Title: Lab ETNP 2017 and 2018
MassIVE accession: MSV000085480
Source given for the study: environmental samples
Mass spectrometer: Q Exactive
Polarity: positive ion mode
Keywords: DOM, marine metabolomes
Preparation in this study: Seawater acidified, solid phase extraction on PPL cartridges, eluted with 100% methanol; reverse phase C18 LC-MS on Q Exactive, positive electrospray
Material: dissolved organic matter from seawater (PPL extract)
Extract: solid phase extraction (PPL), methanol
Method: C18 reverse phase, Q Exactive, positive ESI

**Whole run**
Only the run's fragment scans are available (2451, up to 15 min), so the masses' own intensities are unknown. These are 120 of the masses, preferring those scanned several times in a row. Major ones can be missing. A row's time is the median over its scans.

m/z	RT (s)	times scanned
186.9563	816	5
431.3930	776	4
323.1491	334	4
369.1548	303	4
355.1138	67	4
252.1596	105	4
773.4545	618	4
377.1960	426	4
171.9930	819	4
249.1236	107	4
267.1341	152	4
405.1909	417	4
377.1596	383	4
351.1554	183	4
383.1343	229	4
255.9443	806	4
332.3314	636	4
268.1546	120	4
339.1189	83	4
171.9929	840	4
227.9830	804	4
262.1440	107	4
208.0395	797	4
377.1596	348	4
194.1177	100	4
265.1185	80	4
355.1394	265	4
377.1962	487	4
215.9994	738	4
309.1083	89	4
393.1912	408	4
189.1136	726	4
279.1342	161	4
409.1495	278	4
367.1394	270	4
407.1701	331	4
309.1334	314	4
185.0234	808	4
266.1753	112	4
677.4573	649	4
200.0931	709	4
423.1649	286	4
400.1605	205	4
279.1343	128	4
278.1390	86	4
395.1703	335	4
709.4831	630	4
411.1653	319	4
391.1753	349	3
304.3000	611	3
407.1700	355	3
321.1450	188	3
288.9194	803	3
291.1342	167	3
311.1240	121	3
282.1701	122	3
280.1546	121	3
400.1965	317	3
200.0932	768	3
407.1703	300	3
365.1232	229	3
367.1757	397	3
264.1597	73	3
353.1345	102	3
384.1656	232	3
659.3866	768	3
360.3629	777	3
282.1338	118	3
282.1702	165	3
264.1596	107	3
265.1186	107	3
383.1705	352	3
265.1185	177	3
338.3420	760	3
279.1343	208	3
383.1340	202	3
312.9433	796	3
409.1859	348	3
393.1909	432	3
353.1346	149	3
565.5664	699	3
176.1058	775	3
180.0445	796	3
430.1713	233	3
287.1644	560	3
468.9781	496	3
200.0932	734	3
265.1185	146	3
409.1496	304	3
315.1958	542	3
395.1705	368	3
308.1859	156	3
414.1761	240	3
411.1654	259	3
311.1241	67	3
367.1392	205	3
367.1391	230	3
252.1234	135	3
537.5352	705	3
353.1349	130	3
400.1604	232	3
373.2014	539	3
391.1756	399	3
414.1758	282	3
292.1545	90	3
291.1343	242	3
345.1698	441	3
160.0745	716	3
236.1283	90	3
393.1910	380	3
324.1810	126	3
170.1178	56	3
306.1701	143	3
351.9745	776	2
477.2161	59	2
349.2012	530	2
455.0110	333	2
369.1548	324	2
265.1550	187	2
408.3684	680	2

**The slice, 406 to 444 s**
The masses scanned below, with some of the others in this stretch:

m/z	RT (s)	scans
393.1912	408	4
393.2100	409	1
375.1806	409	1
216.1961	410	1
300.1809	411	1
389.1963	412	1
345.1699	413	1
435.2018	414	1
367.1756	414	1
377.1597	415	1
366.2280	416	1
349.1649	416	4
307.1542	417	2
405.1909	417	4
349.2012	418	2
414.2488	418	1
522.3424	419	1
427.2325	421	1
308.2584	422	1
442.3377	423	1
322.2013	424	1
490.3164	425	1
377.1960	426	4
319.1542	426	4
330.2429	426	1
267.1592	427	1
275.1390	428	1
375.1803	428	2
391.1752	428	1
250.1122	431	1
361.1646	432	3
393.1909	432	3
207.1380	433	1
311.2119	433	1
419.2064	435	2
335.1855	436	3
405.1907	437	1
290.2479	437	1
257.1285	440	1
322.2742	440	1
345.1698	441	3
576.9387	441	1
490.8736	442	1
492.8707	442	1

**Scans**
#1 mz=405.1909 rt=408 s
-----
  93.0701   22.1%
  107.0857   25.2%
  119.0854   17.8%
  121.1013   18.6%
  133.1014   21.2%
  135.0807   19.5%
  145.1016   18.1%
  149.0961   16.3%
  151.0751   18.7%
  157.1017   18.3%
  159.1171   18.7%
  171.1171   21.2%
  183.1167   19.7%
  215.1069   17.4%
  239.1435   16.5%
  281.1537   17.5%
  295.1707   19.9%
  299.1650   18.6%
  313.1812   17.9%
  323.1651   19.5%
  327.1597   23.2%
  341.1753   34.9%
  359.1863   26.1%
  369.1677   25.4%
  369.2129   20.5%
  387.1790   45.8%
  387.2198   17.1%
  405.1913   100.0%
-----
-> Ion C22H29O7+, likely [M+H]+ of C22H28O7; structure open.
Annotated peaks:
405.1913 C22H29O7+ (precursor)
359.1863 C21H27O5+
341.1753 C21H25O4+
327.1597 C20H23O4+
323.1651 C21H23O3+
313.1812 C20H25O3+
299.1650 C19H23O3+
281.1537 C19H21O2+
239.1435 C17H19O+
215.1069 C14H15O2+
183.1167 C14H15+
171.1171 C13H15+
159.1171 C12H15+
157.1017 C12H13+
151.0751 C9H11O2+
149.0961 C10H13O+
135.0807 C9H11O+
133.1014 C10H13+
121.1013 C9H13+
119.0854 C9H11+
107.0857 C8H11+
93.0701 C7H9+

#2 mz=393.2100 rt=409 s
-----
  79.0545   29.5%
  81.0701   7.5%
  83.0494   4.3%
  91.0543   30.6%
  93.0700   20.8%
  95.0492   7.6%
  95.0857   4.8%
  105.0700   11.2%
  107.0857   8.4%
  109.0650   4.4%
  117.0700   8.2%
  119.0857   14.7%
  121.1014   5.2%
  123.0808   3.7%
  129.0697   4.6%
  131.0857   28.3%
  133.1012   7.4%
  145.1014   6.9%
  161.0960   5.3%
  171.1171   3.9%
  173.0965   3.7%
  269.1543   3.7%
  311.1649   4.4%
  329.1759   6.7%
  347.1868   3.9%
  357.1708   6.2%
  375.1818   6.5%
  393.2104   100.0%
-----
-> Tentative formulas, best first: C22H33O4S+, score 0.74; C16H34NaO9+, score 0.18. If C22H33O4S+: assigned ions: 329.1759 C20H25O4+, 311.1649 C20H23O3+, 269.1543 C18H21O2+, 173.0965 C12H13O+, 171.1171 C13H15+, 161.0960 C11H13O+, 133.1012 C10H13+, 131.0857 C10H11+, 129.0697 C10H9+, 123.0808 C8H11O+, 121.1014 C9H13+, 119.0857 C9H11+, 117.0700 C9H9+, 109.0650 C7H9O+, 107.0857 C8H11+, 105.0700 C8H9+, 95.0857 C7H11+, 95.0492 C6H7O+, 93.0700 C7H9+, 91.0543 C7H7+, 83.0494 C5H7O+, 81.0701 C6H9+, 79.0545 C6H7+. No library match.

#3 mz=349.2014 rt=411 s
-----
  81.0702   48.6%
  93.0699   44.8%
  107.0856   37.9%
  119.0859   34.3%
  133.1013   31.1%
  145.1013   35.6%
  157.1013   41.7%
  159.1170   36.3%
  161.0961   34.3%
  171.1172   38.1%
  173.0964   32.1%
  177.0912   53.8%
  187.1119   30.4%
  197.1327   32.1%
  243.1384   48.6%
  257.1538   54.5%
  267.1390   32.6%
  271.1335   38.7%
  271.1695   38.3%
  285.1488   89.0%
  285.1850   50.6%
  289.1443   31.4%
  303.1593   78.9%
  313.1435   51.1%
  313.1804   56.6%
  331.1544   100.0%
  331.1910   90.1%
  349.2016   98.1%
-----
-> Ion C20H29O5+, likely [M+H]+ of C20H28O5; structure open.
Annotated peaks:
349.2016 C20H29O5+ (precursor)
331.1910 C20H27O4+
313.1804 C20H25O3+
303.1593 C18H23O4+
289.1443 C17H21O4+
285.1850 C19H25O2+
285.1488 C18H21O3+
271.1695 C18H23O2+
271.1335 C17H19O3+
267.1390 C18H19O2+
257.1538 C17H21O2+
243.1384 C16H19O2+
197.1327 C15H17+
187.1119 C13H15O+
177.0912 C11H13O2+
173.0964 C12H13O+
171.1172 C13H15+
161.0961 C11H13O+
159.1170 C12H15+
157.1013 C12H13+
133.1013 C10H13+
119.0859 C9H11+
107.0856 C8H11+
93.0699 C7H9+
81.0702 C6H9+

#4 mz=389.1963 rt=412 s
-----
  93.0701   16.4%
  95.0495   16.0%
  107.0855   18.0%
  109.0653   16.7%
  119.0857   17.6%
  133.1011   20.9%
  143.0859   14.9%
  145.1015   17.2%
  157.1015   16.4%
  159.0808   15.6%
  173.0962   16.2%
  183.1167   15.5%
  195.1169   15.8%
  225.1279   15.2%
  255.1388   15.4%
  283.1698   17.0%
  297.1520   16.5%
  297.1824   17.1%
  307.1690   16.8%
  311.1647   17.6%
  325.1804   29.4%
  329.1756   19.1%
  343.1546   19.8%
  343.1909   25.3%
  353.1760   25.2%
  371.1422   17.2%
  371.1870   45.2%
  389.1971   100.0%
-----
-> Composition C22H29O6+; not identified further.
Annotated peaks:
389.1971 C22H29O6+ (precursor)
353.1760 C22H25O4+
343.1909 C21H27O4+
343.1546 C20H23O5+
329.1756 C20H25O4+
325.1804 C21H25O3+
311.1647 C20H23O3+
307.1690 C21H23O2+
283.1698 C19H23O2+
255.1388 C17H19O2+
225.1279 C16H17O+
195.1169 C15H15+
183.1167 C14H15+
173.0962 C12H13O+
159.0808 C11H11O+
157.1015 C12H13+
143.0859 C11H11+
133.1011 C10H13+
119.0857 C9H11+
109.0653 C7H9O+
107.0855 C8H11+
95.0495 C6H7O+
93.0701 C7H9+

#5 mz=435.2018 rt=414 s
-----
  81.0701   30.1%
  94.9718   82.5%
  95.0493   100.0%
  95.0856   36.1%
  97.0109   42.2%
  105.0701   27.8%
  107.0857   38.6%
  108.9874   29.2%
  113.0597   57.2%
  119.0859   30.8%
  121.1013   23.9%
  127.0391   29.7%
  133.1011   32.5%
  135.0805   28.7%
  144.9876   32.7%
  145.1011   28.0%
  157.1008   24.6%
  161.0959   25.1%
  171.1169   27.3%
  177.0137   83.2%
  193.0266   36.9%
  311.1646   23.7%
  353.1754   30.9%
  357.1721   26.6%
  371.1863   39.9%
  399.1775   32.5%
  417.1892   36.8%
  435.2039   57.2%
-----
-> Tentative composition C23H31O8+.
Annotated peaks:
435.2039 C23H31O8+ (precursor)
371.1863 C22H27O5+
353.1754 C22H25O4+
311.1646 C20H23O3+
171.1169 C13H15+
161.0959 C11H13O+
157.1008 C12H13+
135.0805 C9H11O+
133.1011 C10H13+
127.0391 C6H7O3+
121.1013 C9H13+
119.0859 C9H11+
113.0597 C6H9O2+
107.0857 C8H11+
105.0701 C8H9+
95.0856 C7H11+
95.0493 C6H7O+
81.0701 C6H9+

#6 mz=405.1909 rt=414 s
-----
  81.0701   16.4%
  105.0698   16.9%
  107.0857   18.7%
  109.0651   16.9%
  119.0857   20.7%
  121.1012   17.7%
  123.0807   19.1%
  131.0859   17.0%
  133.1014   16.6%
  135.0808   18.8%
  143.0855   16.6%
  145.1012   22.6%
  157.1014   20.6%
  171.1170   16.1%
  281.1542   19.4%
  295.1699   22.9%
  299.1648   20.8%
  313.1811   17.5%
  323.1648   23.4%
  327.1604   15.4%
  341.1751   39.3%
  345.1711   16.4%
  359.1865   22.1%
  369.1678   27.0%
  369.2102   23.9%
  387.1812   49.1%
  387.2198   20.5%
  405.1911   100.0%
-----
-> Ion C22H29O7+, likely [M+H]+ of C22H28O7; structure open.
Annotated peaks:
405.1911 C22H29O7+ (precursor)
387.1812 C22H27O6+
359.1865 C21H27O5+
345.1711 C20H25O5+
341.1751 C21H25O4+
327.1604 C20H23O4+
323.1648 C21H23O3+
313.1811 C20H25O3+
299.1648 C19H23O3+
295.1699 C20H23O2+
281.1542 C19H21O2+
171.1170 C13H15+
157.1014 C12H13+
143.0855 C11H11+
135.0808 C9H11O+
133.1014 C10H13+
131.0859 C10H11+
123.0807 C8H11O+
121.1012 C9H13+
119.0857 C9H11+
109.0651 C7H9O+
107.0857 C8H11+
105.0698 C8H9+
81.0701 C6H9+

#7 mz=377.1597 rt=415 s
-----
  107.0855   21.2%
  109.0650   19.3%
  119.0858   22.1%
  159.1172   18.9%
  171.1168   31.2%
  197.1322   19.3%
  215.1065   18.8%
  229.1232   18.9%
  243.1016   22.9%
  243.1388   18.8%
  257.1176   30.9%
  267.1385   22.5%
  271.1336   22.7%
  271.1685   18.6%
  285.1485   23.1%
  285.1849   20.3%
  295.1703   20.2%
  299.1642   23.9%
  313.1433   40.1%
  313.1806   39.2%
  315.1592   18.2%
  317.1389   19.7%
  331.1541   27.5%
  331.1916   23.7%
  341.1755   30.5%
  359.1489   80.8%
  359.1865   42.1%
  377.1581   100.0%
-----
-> Ion C20H25O7+, likely [M+H]+ of C20H24O7; structure open.
Annotated peaks:
377.1581 C20H25O7+ (precursor)
359.1489 C20H23O6+
331.1541 C19H23O5+
317.1389 C18H21O5+
315.1592 C19H23O4+
313.1433 C19H21O4+
299.1642 C19H23O3+
285.1485 C18H21O3+
271.1336 C17H19O3+
267.1385 C18H19O2+
257.1176 C16H17O3+
243.1388 C16H19O2+
243.1016 C15H15O3+
229.1232 C15H17O2+
215.1065 C14H15O2+
197.1322 C15H17+
171.1168 C13H15+
159.1172 C12H15+
119.0858 C9H11+
109.0650 C7H9O+
107.0855 C8H11+

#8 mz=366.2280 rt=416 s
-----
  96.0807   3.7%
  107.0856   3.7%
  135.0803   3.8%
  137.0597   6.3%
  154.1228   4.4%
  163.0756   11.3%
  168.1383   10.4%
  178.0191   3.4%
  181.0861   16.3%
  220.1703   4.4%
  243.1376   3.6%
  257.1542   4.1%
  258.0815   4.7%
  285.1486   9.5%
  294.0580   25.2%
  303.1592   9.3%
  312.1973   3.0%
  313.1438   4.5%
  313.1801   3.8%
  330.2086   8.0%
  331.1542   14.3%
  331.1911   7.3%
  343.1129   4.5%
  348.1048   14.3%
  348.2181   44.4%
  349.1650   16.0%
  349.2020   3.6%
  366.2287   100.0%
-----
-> Comes out with scan 3, and the two masses fit one molecule, C20H28O5, as [M+H]+ there and [M+NH4]+ here. So this ion is probably C20H32NO5+.
Annotated peaks:
366.2287 C20H32NO5+ (precursor)
349.2020 C20H29O5+
348.2181 C20H30NO4+
331.1911 C20H27O4+
313.1801 C20H25O3+
303.1592 C18H23O4+
285.1486 C18H21O3+
257.1542 C17H21O2+
220.1703 C14H22NO+
181.0861 C10H13O3+
168.1383 C10H18NO+
163.0756 C10H11O2+
154.1228 C9H16NO+
137.0597 C8H9O2+
135.0803 C9H11O+
107.0856 C8H11+
96.0807 C6H10N+

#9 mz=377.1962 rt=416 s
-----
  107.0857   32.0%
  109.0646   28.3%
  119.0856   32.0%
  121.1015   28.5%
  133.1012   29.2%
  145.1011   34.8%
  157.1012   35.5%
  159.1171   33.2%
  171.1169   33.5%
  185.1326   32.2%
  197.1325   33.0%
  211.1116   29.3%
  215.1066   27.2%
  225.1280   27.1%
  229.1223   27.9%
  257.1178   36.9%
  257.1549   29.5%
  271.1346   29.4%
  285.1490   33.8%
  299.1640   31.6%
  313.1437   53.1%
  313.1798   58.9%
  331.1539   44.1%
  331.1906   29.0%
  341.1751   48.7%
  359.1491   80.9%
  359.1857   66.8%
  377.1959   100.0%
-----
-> Ion C21H29O6+, likely [M+H]+ of C21H28O6; structure open.
Annotated peaks:
377.1959 C21H29O6+ (precursor)
359.1857 C21H27O5+
341.1751 C21H25O4+
331.1906 C20H27O4+
331.1539 C19H23O5+
313.1798 C20H25O3+
313.1437 C19H21O4+
299.1640 C19H23O3+
285.1490 C18H21O3+
257.1549 C17H21O2+
257.1178 C16H17O3+
229.1223 C15H17O2+
225.1280 C16H17O+
215.1066 C14H15O2+
211.1116 C15H15O+
197.1325 C15H17+
185.1326 C14H17+
171.1169 C13H15+
159.1171 C12H15+
157.1012 C12H13+
133.1012 C10H13+
121.1015 C9H13+
119.0856 C9H11+
109.0646 C7H9O+
107.0857 C8H11+

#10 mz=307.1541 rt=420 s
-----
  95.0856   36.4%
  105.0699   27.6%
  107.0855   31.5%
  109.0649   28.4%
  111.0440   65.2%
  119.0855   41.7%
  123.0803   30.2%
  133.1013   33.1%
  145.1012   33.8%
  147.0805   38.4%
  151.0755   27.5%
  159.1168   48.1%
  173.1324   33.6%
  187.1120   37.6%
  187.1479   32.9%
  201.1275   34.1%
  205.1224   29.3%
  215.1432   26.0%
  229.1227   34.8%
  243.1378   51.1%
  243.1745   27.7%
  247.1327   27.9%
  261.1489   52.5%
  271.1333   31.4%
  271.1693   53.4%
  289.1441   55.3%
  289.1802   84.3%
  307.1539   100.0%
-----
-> Ion C17H23O5+, likely [M+H]+ of C17H22O5; structure open.
Annotated peaks:
307.1539 C17H23O5+ (precursor)
289.1441 C17H21O4+
271.1333 C17H19O3+
261.1489 C16H21O3+
247.1327 C15H19O3+
243.1378 C16H19O2+
229.1227 C15H17O2+
215.1432 C15H19O+
205.1224 C13H17O2+
201.1275 C14H17O+
187.1479 C14H19+
187.1120 C13H15O+
173.1324 C13H17+
159.1168 C12H15+
151.0755 C9H11O2+
147.0805 C10H11O+
133.1013 C10H13+
123.0803 C8H11O+
119.0855 C9H11+
111.0440 C6H7O2+
109.0649 C7H9O+
107.0855 C8H11+
105.0699 C8H9+
95.0856 C7H11+

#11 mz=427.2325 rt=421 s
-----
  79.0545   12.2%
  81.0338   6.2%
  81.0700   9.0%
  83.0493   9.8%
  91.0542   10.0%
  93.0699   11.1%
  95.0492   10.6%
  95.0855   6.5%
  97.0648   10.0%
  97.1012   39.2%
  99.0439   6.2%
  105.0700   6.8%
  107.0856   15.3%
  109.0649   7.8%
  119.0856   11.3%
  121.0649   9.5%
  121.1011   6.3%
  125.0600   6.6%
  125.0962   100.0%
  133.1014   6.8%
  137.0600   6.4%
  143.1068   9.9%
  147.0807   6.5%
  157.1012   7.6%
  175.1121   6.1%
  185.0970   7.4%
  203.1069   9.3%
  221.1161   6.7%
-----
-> Ion C22H35O8+, likely [M+H]+ of C22H34O8; structure open.
Annotated peaks:
203.1069 C13H15O2+
185.0970 C13H13O+
175.1121 C12H15O+
157.1012 C12H13+
147.0807 C10H11O+
143.1068 C8H15O2+
137.0600 C8H9O2+
133.1014 C10H13+
125.0962 C8H13O+
125.0600 C7H9O2+
121.1011 C9H13+
121.0649 C8H9O+
119.0856 C9H11+
109.0649 C7H9O+
107.0856 C8H11+
105.0700 C8H9+
99.0439 C5H7O2+
97.1012 C7H13+
97.0648 C6H9O+
95.0855 C7H11+
95.0492 C6H7O+
93.0699 C7H9+
91.0542 C7H7+
83.0493 C5H7O+
81.0700 C6H9+
81.0338 C5H5O+
79.0545 C6H7+

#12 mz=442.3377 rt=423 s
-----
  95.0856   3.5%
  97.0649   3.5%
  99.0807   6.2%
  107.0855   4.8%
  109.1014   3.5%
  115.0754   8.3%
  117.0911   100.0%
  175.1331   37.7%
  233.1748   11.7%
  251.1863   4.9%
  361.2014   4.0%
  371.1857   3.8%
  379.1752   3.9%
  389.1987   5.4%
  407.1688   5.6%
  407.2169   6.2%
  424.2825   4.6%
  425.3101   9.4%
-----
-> Likely PPG (7), CC(O)COC(C)COC(C)COC(C)COC(C)COC(C)COC(C)CO (C21H44O8, [M+NH4]+). Class: Organooxygen compounds.
Candidates for C21H44O8 [M+NH4]+, with the chance of each:
0.72 PPG (7), CC(O)COC(C)COC(C)COC(C)COC(C)COC(C)COC(C)CO
0.04 CC(O)COCC(C)OCC(C)OCC(C)OCC(C)OCC(C)OCC(C)O
0.24 other
Annotated peaks:
425.3101 C21H45O8+
251.1863 C12H27O5+
233.1748 C12H25O4+
175.1331 C9H19O3+
117.0911 C6H13O2+
115.0754 C6H11O2+
107.0855 C8H11+
99.0807 C6H11O+

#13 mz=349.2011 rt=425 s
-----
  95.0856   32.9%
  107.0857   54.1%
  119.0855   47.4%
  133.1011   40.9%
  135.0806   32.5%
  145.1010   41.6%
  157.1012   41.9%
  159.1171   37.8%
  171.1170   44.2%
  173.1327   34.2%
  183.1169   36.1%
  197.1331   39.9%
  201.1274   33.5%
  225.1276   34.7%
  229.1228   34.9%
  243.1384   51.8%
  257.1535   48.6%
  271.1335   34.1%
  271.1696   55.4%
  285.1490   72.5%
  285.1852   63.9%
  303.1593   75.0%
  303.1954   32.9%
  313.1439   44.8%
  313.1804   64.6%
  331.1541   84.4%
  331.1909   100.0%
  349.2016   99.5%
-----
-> Ion C20H29O5+, likely [M+H]+ of C20H28O5; structure open.
Annotated peaks:
349.2016 C20H29O5+ (precursor)
331.1909 C20H27O4+
313.1804 C20H25O3+
303.1954 C19H27O3+
303.1593 C18H23O4+
285.1852 C19H25O2+
285.1490 C18H21O3+
271.1696 C18H23O2+
271.1335 C17H19O3+
257.1535 C17H21O2+
243.1384 C16H19O2+
229.1228 C15H17O2+
201.1274 C14H17O+
197.1331 C15H17+
183.1169 C14H15+
173.1327 C13H17+
171.1170 C13H15+
159.1171 C12H15+
157.1012 C12H13+
135.0806 C9H11O+
133.1011 C10H13+
119.0855 C9H11+
107.0857 C8H11+
95.0856 C7H11+

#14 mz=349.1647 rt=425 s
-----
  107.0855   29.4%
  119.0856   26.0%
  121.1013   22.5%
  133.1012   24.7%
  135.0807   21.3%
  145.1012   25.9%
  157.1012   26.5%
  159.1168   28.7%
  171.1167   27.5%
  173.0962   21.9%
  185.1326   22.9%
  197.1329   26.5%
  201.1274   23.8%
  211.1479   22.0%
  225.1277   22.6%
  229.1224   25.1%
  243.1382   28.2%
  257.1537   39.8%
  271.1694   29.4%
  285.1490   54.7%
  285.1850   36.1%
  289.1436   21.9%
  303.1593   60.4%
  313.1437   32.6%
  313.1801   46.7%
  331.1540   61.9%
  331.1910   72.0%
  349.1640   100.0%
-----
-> Ion C19H25O6+, likely [M+H]+ of C19H24O6; structure open.
Annotated peaks:
349.1640 C19H25O6+ (precursor)
331.1540 C19H23O5+
313.1437 C19H21O4+
303.1593 C18H23O4+
289.1436 C17H21O4+
285.1490 C18H21O3+
271.1694 C18H23O2+
257.1537 C17H21O2+
243.1382 C16H19O2+
229.1224 C15H17O2+
225.1277 C16H17O+
211.1479 C16H19+
201.1274 C14H17O+
197.1329 C15H17+
185.1326 C14H17+
173.0962 C12H13O+
171.1167 C13H15+
159.1168 C12H15+
157.1012 C12H13+
135.0807 C9H11O+
133.1012 C10H13+
121.1013 C9H13+
119.0856 C9H11+
107.0855 C8H11+

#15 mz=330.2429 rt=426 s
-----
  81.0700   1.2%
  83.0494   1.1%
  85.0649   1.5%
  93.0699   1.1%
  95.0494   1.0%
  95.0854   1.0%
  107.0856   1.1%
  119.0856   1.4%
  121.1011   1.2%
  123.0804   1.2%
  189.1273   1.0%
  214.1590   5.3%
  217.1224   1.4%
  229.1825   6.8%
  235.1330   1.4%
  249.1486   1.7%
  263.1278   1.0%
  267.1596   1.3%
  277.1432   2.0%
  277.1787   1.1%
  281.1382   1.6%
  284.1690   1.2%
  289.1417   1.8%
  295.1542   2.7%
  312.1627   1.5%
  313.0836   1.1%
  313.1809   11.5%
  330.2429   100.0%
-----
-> Tentative composition C21H32NO2+.

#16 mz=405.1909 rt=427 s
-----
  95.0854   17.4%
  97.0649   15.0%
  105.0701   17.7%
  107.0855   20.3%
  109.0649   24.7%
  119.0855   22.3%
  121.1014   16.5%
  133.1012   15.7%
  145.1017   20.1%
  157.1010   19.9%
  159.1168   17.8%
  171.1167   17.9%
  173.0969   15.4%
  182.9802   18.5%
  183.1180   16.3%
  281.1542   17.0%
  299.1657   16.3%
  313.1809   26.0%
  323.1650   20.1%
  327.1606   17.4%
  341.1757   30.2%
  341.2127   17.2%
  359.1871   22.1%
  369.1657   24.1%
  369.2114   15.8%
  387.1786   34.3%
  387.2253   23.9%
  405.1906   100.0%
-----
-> Ion C22H29O7+, likely [M+H]+ of C22H28O7; structure open.
Annotated peaks:
405.1906 C22H29O7+ (precursor)
341.1757 C21H25O4+
323.1650 C21H23O3+
313.1809 C20H25O3+
281.1542 C19H21O2+
183.1180 C14H15+
173.0969 C12H13O+
171.1167 C13H15+
159.1168 C12H15+
157.1010 C12H13+
133.1012 C10H13+
121.1014 C9H13+
119.0855 C9H11+
109.0649 C7H9O+
107.0855 C8H11+
105.0701 C8H9+
97.0649 C6H9O+
95.0854 C7H11+

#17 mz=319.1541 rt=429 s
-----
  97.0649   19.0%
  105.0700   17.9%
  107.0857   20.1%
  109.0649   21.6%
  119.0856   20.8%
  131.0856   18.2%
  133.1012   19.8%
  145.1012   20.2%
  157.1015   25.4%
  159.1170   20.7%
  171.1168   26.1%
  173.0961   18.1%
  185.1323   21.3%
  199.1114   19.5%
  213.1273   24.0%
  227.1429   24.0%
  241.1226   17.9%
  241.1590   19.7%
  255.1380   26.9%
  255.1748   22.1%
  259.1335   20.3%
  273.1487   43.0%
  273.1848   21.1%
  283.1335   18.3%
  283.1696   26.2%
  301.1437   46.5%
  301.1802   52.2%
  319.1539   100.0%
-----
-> Composition C18H23O5+; not identified further.
Annotated peaks:
319.1539 C18H23O5+ (precursor)
301.1437 C18H21O4+
283.1335 C18H19O3+
273.1487 C17H21O3+
259.1335 C16H19O3+
255.1380 C17H19O2+
241.1590 C17H21O+
241.1226 C16H17O2+
227.1429 C16H19O+
213.1273 C15H17O+
199.1114 C14H15O+
185.1323 C14H17+
173.0961 C12H13O+
171.1168 C13H15+
159.1170 C12H15+
157.1015 C12H13+
133.1012 C10H13+
131.0856 C10H11+
119.0856 C9H11+
109.0649 C7H9O+
107.0857 C8H11+
105.0700 C8H9+
97.0649 C6H9O+

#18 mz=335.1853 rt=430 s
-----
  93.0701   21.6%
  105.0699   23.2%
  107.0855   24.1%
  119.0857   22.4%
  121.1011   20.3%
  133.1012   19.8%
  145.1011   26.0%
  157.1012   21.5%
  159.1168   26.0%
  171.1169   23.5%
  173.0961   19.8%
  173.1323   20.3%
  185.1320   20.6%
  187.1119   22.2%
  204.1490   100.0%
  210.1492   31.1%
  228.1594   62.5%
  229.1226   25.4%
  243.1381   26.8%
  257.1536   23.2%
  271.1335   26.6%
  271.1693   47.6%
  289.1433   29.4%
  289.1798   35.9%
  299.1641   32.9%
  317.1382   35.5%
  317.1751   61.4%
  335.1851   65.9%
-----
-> Tentative composition C19H27O5+.
Annotated peaks:
335.1851 C19H27O5+ (precursor)
317.1751 C19H25O4+
299.1641 C19H23O3+
289.1798 C18H25O3+
289.1433 C17H21O4+
271.1693 C18H23O2+
271.1335 C17H19O3+
257.1536 C17H21O2+
243.1381 C16H19O2+
229.1226 C15H17O2+
187.1119 C13H15O+
185.1320 C14H17+
173.1323 C13H17+
173.0961 C12H13O+
171.1169 C13H15+
159.1168 C12H15+
157.1012 C12H13+
133.1012 C10H13+
121.1011 C9H13+
119.0857 C9H11+
107.0855 C8H11+
105.0699 C8H9+
93.0701 C7H9+

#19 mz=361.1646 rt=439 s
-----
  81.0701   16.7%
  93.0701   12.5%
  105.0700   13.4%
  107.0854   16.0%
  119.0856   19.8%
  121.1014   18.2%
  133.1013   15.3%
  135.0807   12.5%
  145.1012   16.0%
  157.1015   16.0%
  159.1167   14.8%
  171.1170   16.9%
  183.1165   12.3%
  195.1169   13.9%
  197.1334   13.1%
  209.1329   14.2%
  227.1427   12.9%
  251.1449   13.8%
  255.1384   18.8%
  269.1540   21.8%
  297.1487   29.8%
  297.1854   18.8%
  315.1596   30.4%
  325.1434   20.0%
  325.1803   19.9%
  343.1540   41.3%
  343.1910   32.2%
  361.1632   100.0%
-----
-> Ion C20H25O6+, likely [M+H]+ of C20H24O6; structure open.
Annotated peaks:
361.1632 C20H25O6+ (precursor)
343.1540 C20H23O5+
325.1434 C20H21O4+
315.1596 C19H23O4+
297.1487 C19H21O3+
269.1540 C18H21O2+
255.1384 C17H19O2+
227.1427 C16H19O+
209.1329 C16H17+
197.1334 C15H17+
195.1169 C15H15+
183.1165 C14H15+
171.1170 C13H15+
159.1167 C12H15+
157.1015 C12H13+
135.0807 C9H11O+
133.1013 C10H13+
121.1014 C9H13+
119.0856 C9H11+
107.0854 C8H11+
105.0700 C8H9+
93.0701 C7H9+
81.0701 C6H9+

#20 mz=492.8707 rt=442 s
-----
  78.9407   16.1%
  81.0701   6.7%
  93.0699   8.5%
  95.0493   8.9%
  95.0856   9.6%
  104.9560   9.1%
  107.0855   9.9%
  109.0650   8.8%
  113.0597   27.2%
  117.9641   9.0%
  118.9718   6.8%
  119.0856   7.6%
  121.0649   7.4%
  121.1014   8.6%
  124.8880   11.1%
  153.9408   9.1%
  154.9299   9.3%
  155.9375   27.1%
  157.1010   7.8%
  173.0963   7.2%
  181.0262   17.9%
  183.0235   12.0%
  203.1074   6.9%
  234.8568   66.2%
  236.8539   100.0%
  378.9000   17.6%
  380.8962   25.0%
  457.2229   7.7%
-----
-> Low-mass fragments fit 157.1010 C12H13+, 121.1014 C9H13+, 121.0649 C8H9O+, 119.0856 C9H11+, 113.0597 C6H9O2+, 109.0650 C7H9O+, 107.0855 C8H11+, 95.0856 C7H11+, 95.0493 C6H7O+, 93.0699 C7H9+, 81.0701 C6H9+. No formula scored well. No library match.

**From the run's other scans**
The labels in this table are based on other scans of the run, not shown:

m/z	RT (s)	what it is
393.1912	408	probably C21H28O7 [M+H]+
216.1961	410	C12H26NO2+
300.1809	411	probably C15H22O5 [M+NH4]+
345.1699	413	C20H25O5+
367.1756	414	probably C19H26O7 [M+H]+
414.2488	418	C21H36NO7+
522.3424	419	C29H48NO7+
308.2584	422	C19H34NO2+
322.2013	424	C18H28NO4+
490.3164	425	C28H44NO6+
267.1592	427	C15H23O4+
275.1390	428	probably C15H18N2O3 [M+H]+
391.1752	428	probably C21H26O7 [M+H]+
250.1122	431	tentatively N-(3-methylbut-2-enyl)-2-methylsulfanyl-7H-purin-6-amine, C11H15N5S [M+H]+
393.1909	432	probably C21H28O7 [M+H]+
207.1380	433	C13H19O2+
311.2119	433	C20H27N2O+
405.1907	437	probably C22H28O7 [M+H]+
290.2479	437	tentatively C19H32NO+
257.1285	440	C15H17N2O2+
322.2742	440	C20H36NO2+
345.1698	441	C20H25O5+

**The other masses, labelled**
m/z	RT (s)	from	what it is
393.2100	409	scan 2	unknown
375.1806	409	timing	probably [M+H-H2O]+ of the molecule that gives 393.1912 (C21H28O7)
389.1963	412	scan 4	C22H29O6+
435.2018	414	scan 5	tentatively C23H31O8+
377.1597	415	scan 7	probably C20H24O7 [M+H]+
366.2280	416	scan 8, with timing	probably [M+NH4]+ of the molecule that gives 349.2012 (C20H28O5)
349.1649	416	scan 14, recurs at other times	probably C19H24O6 [M+H]+ (perhaps background, or a peak's tail)
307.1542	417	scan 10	probably C17H22O5 [M+H]+
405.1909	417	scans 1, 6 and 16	probably C22H28O7 [M+H]+
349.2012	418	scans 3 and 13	probably C20H28O5 [M+H]+
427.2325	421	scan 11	probably C22H34O8 [M+H]+
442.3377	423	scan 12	likely PPG (7), C21H44O8 [M+NH4]+, usually a lab contaminant
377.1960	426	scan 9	probably C21H28O6 [M+H]+
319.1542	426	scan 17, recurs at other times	C18H23O5+ (perhaps background, or a peak's tail)
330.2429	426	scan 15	tentatively C21H32NO2+
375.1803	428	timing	probably [M+H-H2O]+ of the molecule that gives 393.1909 (C21H28O7)
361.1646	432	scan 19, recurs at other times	probably C20H24O6 [M+H]+ (perhaps background, or a peak's tail)
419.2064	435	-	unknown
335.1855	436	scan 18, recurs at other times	tentatively C19H27O5+ (perhaps background, or a peak's tail)
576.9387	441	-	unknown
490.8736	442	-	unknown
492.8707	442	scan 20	unknown

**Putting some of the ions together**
- At 408 s, 2 masses probably come from one molecule, C21H28O7: 393.1912 [M+H]+ and 375.1806 [M+H-H2O]+.
- At 418 s, 2 masses probably come from one molecule, C20H28O5: 349.2012 [M+H]+ and 366.2280 [M+NH4]+.
- At 432 s, 2 masses probably come from one molecule, C21H28O7: 393.1909 [M+H]+ and 375.1803 [M+H-H2O]+.